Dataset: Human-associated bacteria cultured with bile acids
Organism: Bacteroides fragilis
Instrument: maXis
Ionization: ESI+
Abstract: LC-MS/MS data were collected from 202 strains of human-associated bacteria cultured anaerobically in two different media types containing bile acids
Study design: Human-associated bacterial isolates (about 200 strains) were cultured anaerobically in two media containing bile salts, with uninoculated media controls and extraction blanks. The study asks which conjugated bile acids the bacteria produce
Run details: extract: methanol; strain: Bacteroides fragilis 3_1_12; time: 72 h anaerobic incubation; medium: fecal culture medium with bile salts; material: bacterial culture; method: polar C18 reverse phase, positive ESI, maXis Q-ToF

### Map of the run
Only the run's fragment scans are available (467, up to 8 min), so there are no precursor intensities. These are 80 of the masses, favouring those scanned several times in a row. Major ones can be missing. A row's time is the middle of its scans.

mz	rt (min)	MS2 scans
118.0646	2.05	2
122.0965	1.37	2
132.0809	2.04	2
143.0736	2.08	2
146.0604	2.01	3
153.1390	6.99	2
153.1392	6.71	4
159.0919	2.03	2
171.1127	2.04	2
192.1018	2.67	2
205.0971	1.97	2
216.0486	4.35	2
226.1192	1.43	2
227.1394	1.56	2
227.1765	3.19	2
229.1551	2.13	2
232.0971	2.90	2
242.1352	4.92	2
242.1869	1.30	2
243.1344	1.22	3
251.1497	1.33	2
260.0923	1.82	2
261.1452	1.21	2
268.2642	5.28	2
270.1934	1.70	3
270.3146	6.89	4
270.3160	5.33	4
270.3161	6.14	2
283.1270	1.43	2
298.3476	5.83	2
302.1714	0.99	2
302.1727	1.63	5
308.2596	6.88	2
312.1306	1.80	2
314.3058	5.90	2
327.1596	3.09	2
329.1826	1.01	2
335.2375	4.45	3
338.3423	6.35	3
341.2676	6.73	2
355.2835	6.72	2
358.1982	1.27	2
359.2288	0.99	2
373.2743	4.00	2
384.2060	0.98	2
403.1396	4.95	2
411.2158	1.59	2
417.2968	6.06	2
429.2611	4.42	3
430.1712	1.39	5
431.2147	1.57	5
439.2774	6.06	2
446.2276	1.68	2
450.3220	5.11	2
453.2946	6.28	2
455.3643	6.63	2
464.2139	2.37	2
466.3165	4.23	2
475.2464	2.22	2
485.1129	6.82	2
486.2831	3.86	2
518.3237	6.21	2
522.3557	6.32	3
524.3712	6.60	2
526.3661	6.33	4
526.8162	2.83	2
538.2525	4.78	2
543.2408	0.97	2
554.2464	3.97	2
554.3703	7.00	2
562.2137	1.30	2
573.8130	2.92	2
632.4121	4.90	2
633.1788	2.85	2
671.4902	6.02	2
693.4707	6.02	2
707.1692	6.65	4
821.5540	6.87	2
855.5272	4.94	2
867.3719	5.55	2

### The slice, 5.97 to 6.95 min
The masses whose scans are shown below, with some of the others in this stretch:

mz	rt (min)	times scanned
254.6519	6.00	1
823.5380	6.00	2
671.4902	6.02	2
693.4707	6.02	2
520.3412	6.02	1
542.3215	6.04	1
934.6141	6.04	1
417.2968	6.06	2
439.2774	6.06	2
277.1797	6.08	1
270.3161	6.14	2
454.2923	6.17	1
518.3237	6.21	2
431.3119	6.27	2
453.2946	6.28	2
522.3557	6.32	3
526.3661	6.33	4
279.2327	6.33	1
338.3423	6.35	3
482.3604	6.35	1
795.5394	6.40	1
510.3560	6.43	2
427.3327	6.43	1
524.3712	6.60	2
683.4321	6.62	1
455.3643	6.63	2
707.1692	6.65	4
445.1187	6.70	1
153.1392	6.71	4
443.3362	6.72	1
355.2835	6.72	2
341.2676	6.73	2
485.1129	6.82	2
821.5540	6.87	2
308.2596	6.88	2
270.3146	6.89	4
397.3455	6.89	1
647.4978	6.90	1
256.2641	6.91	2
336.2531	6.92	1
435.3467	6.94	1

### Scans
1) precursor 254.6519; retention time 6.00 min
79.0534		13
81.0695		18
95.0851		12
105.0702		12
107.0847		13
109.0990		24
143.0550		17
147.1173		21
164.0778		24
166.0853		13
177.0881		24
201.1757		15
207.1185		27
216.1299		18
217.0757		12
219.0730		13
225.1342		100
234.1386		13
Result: No formula scored well. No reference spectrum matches.

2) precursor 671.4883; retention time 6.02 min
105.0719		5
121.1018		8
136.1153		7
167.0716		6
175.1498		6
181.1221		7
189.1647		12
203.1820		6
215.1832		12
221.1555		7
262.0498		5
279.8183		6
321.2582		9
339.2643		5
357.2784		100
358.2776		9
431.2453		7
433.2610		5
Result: Ion C41H67O7+, likely [M+H]+ of C41H66O7; structure open. Estimated probability 0.80.
Candidates for C41H66O7 [M+H]+, with the chance of each:
  0.36 CC(CCC(=O)O)C1CCC2C3CCC4CC(OC5OC6OC(C)(C)C7CCC8C(C)CCC(C5C)C68O7)CCC4(C)C3CC(O)C12C
  0.64 none of these
Peak assignments:
  121.1018 C9H13+
  181.1221 C11H17O2+
  189.1647 C14H21+
  321.2582 C24H33+
  357.2784 C24H37O2+
  431.2453 C25H35O6+
  433.2610 C25H37O6+

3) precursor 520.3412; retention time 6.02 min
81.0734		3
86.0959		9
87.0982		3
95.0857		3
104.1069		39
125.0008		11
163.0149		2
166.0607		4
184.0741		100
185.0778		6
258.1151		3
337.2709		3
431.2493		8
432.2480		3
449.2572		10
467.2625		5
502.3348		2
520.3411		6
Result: lysophosphatidylcholine; LPC 18:2; C26H50NO7P; [M+H]+.
Peak assignments:
  86.0959 C5H12N+
  104.1069 C5H14NO+
  125.0008 C2H6O4P+
  184.0741 C5H15NO4P+
  520.3411 C26H51NO7P+ (precursor)

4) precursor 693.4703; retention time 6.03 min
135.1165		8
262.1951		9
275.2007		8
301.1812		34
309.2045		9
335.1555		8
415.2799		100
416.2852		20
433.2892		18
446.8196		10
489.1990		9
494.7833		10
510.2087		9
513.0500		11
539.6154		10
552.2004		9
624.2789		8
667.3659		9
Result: Appears at about the same time as scan 2, and together they fit one molecule, C41H66O7, as [M+H]+ there and [M+Na]+ here. That would make the ion C41H66NaO7+.
Peak assignments:
  135.1165 C10H15+
  275.2007 C18H27O2+
  301.1812 C19H25O3+
  415.2799 C24H40NaO4+

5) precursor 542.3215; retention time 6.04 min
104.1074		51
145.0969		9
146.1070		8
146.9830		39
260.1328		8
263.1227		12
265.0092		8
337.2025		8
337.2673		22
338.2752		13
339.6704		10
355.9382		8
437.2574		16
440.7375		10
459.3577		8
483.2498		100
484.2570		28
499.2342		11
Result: Comes out with scan 3, and the two masses fit one molecule, C26H50NO7P, as [M+H]+ there and [M+Na]+ here. Probably LPC 18:2, C26H50NO7P, as [M+Na]+. Estimated probability 0.71.
Peak assignments:
  104.1074 C5H14NO+
  483.2498 C23H41NaO7P+ (C3H9N lost)

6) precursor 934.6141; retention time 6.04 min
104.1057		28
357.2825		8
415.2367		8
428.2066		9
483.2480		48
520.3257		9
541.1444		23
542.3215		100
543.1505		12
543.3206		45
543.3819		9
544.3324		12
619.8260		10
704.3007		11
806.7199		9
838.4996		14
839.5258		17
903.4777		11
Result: Ion formula probably C50H90NNaO11P+. This ion alone may not settle the call. Estimated probability 0.73.
Peak assignments:
  415.2367 C23H37NaO3P+
  543.3206 C30H49NaO5P+
  544.3324 C30H50NaO5P+•
  839.5258 C43H79NNaO11P+•

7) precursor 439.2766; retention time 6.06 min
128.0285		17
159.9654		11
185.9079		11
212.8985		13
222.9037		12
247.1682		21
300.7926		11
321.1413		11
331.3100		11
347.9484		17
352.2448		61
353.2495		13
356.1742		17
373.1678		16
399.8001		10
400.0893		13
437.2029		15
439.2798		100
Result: Ion formula probably C21H40N2NaO6+. This scan alone may not settle the call.

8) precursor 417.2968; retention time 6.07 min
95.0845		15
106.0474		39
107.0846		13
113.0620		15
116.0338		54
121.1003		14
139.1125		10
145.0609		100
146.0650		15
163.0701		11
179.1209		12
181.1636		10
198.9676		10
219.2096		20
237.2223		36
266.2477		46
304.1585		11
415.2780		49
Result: Ion C21H41N2O6+, likely [M+H]+ of C21H40N2O6; structure open. This scan alone may not settle the call. Estimated probability 0.85.
Candidates for C21H40N2O6 [M+H]+, with the chance of each:
  0.12 CCCCCCCCCCCCCC(O)CC(=O)NCC(=O)NC(CO)C(=O)O (in silico)
  0.05 CC(C)CCCCCCCCCCC(O)CC(=O)NCC(=O)NC(CO)C(=O)O (in silico)
  0.83 none of these
Peak assignments:
  116.0338 C4H6NO3+
  121.1003 C9H13+
  139.1125 C9H15O+
  145.0609 C5H9N2O3+
  219.2096 C16H27+
  237.2223 C16H29O+
  266.2477 C17H32NO+

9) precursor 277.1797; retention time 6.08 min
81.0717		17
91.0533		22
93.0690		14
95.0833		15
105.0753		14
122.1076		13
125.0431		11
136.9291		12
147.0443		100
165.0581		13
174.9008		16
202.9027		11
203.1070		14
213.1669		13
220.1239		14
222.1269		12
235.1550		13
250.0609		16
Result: Low-mass fragments fit 93.0690 C7H9+. No formula scored well. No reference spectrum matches.

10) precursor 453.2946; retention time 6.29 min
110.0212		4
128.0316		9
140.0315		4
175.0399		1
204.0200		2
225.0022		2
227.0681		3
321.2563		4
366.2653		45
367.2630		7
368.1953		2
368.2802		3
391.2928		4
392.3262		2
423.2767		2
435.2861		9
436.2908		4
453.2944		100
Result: Ion C22H42N2NaO6+, likely [M+Na]+ of C22H42N2O6; structure open. Estimated probability 0.94. Class: Carboxylic acids and derivatives.
Candidates for C22H42N2O6 [M+Na]+, with the chance of each:
  0.25 N-3-hydroxy-13-methyl-hexadecanoyl glycyl-serine, CC(C)CCCCCCCCCCCC(O)CC(=O)NCC(=O)NC(CO)C(=O)O
  0.06 CCCCCCCCCCCCCCC(O)CC(=O)NCC(=O)NC(CO)C(=O)O (in silico)
  0.04 CCCC(C)CCCCCCCCCC(O)CC(=O)NCC(=O)NC(CO)C(=O)O
  0.65 none of these
Peak assignments:
  110.0212 C3H5NNaO2+
  128.0316 C3H7NNaO3+
  140.0315 C4H7NNaO3+
  366.2653 C21H36NO4+
  368.2802 C21H38NO4+ (CH4NNaO2 lost)
  391.2928 C21H40N2NaO3+ (CH2O3 lost)
  453.2944 C22H42N2NaO6+ (precursor)

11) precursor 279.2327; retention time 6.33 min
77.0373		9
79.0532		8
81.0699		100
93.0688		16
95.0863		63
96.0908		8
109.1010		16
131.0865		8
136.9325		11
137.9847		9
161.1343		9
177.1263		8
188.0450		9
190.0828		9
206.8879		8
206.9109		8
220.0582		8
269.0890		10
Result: The ion is C18H31O2+. Estimated probability 1.00.
Peak assignments:
  81.0699 C6H9+
  95.0863 C7H11+
  109.1010 C8H13+
  131.0865 C10H11+

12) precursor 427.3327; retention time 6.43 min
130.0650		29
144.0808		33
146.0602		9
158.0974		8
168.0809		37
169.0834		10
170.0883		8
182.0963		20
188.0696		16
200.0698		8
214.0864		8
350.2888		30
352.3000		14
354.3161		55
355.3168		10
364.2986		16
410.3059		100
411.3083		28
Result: The ion is C27H43N2O2+. Estimated probability 0.95.
Peak assignments:
  130.0650 C9H8N+
  144.0808 C10H10N+
  146.0602 C9H8NO+
  158.0974 C11H12N+
  168.0809 C12H10N+
  182.0963 C13H12N+
  188.0696 C11H10NO2+
  200.0698 C12H10NO2+
  214.0864 C13H12NO2+
  352.3000 C25H38N+ (C2H5NO2 lost)
  354.3161 C25H40N+ (C2H3NO2 lost)
  364.2986 C26H38N+ (CH5NO2 lost)
  410.3059 C27H40NO2+ (NH3 lost)

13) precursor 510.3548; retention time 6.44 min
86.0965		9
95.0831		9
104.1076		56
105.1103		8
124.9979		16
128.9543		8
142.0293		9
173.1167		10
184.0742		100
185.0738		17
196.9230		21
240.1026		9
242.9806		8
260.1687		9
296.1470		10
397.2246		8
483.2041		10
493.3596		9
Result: Fragments are those of a lysophosphatidylcholine. Mass fits LPC 17:0, C25H52NO7P, as [M+H]+.
Peak assignments:
  86.0965 C5H12N+
  104.1076 C5H14NO+
  173.1167 C9H17O3+
  184.0742 C5H15NO4P+

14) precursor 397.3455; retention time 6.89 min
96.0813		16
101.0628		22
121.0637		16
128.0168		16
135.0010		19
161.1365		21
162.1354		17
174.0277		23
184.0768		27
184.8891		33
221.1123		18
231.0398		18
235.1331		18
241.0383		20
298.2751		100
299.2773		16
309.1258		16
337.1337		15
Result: Low-mass fragments fit 96.0813 C6H10N+. No formula scored well. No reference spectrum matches.

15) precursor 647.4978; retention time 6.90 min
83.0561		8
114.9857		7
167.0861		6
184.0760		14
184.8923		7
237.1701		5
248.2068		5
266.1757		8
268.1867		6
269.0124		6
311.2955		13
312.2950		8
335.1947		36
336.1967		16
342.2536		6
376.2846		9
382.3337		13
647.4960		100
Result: No formula scored well. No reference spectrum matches.

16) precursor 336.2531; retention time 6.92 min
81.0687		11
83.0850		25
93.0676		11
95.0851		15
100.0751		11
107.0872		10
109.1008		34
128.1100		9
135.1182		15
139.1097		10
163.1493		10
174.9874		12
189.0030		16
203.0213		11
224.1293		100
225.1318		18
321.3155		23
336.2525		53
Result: The ion is C20H34NO3+. Estimated probability 0.97.
Peak assignments:
  83.0850 C6H11+
  95.0851 C7H11+
  100.0751 C5H10NO+
  109.1008 C8H13+
  224.1293 C12H18NO3+
  336.2525 C20H34NO3+ (precursor)

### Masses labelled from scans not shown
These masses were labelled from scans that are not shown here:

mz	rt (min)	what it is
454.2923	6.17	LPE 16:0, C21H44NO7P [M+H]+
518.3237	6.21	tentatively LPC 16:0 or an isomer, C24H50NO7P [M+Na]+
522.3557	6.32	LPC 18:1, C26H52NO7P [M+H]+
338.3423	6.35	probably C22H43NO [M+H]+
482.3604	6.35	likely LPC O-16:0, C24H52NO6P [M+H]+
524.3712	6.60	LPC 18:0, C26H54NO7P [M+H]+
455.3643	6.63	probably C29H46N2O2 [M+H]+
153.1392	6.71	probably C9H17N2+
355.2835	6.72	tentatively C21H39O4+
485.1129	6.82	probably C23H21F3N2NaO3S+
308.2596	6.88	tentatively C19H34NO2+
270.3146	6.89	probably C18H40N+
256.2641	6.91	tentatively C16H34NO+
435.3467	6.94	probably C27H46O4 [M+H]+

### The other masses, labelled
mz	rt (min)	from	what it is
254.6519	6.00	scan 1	unknown
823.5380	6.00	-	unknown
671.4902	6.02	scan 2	probably C41H66O7 [M+H]+
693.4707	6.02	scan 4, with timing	probably [M+Na]+ of the molecule that gives 671.4902 (C41H66O7)
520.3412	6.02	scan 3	LPC 18:2, C26H50NO7P [M+H]+
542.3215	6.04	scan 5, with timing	probably [M+Na]+ of the molecule that gives 520.3412 (LPC 18:2)
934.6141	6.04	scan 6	tentatively C50H90NNaO11P+
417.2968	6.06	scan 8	probably C21H40N2O6 [M+H]+
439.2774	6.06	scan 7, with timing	probably [M+Na]+ of the molecule that gives 417.2968 (C21H40N2O6)
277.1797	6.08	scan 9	unknown
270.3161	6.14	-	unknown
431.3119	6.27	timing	probably [M+H]+ of the molecule that gives 453.2946 (C22H42N2O6)
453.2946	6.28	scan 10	probably C22H42N2O6 [M+Na]+
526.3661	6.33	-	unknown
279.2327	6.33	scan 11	C18H31O2+
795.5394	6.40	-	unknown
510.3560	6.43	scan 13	LPC 17:0, C25H52NO7P [M+H]+
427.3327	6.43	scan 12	C27H43N2O2+
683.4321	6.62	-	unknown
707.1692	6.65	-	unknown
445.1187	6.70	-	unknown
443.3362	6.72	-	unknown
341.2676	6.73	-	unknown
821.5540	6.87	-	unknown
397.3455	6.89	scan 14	unknown
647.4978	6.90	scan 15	unknown
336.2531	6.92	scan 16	C20H34NO3+

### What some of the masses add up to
- At 6.02 min, 2 masses probably come from one molecule, C41H66O7: 671.4902 [M+H]+ and 693.4707 [M+Na]+.
- At 6.02 min, 2 masses probably come from one molecule, LPC 18:2 (C26H50NO7P): 520.3412 [M+H]+ and 542.3215 [M+Na]+.
- At 6.06 min, 2 masses probably come from one molecule, C21H40N2O6: 417.2968 [M+H]+ and 439.2774 [M+Na]+.
- At 6.28 min, 2 masses probably come from one molecule, C22H42N2O6: 453.2946 [M+Na]+ and 431.3119 [M+H]+.